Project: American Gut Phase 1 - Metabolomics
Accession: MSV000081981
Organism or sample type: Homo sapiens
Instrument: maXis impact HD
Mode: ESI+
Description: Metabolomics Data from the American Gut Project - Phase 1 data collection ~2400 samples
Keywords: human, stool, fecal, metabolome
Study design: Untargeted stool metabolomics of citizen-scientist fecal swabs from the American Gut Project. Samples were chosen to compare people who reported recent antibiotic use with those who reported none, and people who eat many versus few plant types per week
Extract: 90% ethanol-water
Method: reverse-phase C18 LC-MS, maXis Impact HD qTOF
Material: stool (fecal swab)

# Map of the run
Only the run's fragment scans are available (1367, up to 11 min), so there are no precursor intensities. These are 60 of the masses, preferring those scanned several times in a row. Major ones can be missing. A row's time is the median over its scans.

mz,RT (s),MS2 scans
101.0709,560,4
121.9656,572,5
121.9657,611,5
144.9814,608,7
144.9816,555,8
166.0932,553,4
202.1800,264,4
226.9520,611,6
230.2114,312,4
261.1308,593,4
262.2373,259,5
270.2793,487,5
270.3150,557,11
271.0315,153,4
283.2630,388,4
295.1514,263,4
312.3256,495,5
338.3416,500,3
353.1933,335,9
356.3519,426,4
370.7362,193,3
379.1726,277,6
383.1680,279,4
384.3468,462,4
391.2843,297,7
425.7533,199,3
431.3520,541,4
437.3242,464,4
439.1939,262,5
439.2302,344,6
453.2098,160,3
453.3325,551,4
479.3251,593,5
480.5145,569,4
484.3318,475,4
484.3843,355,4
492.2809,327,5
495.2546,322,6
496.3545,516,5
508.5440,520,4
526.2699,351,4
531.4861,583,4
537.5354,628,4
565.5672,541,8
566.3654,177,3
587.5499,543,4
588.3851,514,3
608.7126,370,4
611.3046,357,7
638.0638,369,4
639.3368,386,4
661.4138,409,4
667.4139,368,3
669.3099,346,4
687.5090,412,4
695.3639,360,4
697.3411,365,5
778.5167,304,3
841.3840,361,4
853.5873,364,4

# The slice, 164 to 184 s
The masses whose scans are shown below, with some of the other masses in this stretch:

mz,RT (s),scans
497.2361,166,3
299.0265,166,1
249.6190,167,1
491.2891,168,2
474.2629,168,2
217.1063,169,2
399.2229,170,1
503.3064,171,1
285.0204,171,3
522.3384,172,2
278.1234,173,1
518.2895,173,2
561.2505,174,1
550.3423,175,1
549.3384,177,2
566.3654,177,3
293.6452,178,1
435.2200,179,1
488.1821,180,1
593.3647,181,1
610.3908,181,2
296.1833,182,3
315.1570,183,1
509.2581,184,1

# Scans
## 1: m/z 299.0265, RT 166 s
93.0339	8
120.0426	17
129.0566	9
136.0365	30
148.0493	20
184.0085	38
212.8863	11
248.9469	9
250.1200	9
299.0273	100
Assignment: Best ion formula, uncertain: C10H11N4O3S2+.

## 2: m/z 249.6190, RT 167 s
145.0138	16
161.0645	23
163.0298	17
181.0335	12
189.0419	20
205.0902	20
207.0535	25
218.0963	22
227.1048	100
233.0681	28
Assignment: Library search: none. No formula scored well.

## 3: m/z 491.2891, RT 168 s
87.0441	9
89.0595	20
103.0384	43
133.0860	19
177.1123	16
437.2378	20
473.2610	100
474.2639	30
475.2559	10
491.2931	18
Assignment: Best ion formula, uncertain: C28H44O5P+. This spectrum alone may not be enough to confirm it.

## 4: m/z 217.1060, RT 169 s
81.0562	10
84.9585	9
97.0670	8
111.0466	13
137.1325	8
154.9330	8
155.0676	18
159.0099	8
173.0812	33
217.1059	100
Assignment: Composition C10H17O5+; not identified further. A better scan would help confirm this.

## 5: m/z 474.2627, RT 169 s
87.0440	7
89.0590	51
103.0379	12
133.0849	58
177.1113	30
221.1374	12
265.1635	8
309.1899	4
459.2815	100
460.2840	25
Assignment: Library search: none. No formula scored well. By mass alone: 103.0379 C4H7O3+, 89.0590 C4H9O2+, 87.0440 C4H7O2+. Commonly read as 89.0590 (polyethylene glycol unit), though other structures fit.

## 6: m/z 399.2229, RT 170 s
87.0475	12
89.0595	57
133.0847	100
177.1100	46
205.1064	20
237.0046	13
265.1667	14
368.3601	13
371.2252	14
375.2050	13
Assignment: Ion C17H35O10+, likely [M+H]+ of C17H34O10; structure open.
Structure candidates for C17H34O10 [M+H]+, most likely first:
38% O=C(O)CCOCCOCCOCCOCCOCCOCCOCCO
62% none of these
Assigned peaks:
89.0595: C4H9O2+
133.0847: C6H13O3+
205.1064: C9H17O5+ (C8H18O5 lost)
371.2252: C16H35O9+ (CO lost)

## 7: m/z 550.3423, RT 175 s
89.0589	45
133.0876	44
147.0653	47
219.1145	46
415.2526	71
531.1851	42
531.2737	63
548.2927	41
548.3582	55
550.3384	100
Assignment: Best ion formula, uncertain: C23H52NO13+. A better scan would help confirm this. Some main peaks are unassigned, so the spectrum may be mixed.

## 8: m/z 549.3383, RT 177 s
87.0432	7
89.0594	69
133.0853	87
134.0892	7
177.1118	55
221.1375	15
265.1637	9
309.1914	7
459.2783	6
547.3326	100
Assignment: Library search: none. No formula scored well. By mass alone: 89.0594 C4H9O2+, 87.0432 C4H7O2+. Commonly read as 89.0594 (polyethylene glycol unit), though other structures fit.

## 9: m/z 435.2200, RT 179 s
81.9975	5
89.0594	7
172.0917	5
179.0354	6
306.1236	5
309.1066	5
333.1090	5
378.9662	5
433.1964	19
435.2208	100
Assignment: Best ion formula, uncertain: C18H36NaO10+. This ion alone may not settle the call.

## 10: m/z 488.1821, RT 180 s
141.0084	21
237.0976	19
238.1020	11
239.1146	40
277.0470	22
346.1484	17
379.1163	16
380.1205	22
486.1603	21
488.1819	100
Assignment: Best ion formula, uncertain: C22H27ClN7O4+.
Structure candidates for C22H26ClN7O4 [M+H]+, most likely first:
10% O=C(NCc1ncccn1)c1cnc(NC(CO)CCCO)nc1NCc1ccc(O)c(Cl)c1 (in silico)
90% none of these
Assigned peaks:
141.0084: C5H4ClN3+•
237.0976: C10H13N4O3+
346.1484: C16H20N5O4+ (C6H7ClN2 lost)
379.1163: C17H20ClN4O4+ (C5H7N3 lost)
380.1205: C15H19ClN7O3+ (C7H8O lost)
488.1819: precursor

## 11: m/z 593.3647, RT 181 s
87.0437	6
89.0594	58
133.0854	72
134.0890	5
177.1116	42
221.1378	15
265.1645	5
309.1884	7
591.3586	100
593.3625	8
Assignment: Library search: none. No formula scored well. By mass alone: 89.0594 C4H9O2+, 87.0437 C4H7O2+. Commonly read as 89.0594 (polyethylene glycol unit), though other structures fit.

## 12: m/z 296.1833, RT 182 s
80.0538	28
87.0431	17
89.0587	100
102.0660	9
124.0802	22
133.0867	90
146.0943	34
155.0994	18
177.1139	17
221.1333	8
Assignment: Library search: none. No formula scored well. By mass alone: 133.0867 C6H13O3+, 89.0587 C4H9O2+, 87.0431 C4H7O2+. Commonly read as 133.0867 (polyethylene glycol unit), 89.0587 (polyethylene glycol unit), though other structures fit.

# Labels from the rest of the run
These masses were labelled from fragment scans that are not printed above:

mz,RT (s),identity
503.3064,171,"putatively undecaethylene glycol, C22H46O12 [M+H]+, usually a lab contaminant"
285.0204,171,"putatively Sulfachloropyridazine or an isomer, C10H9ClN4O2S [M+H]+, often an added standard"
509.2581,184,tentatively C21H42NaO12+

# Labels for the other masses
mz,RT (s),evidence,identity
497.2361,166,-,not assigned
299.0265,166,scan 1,tentatively C10H11N4O3S2+
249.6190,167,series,"probably an ethoxylated polymer, in a series with steps of C2H4O"
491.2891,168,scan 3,"tentatively C28H44O5P+, in a PEG-type series, so probably a contaminant"
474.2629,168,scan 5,not assigned
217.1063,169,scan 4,probably C10H17O5+
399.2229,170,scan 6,probably C17H34O10 [M+H]+
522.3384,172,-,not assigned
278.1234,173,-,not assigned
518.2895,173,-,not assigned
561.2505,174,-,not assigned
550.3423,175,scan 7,tentatively C23H52NO13+ (the spectrum may be mixed)
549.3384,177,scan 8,not assigned
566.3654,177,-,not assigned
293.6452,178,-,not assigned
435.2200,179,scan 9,tentatively C18H36NaO10+
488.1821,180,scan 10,tentatively C22H27ClN7O4+
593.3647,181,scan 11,not assigned
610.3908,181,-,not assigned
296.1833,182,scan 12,not assigned
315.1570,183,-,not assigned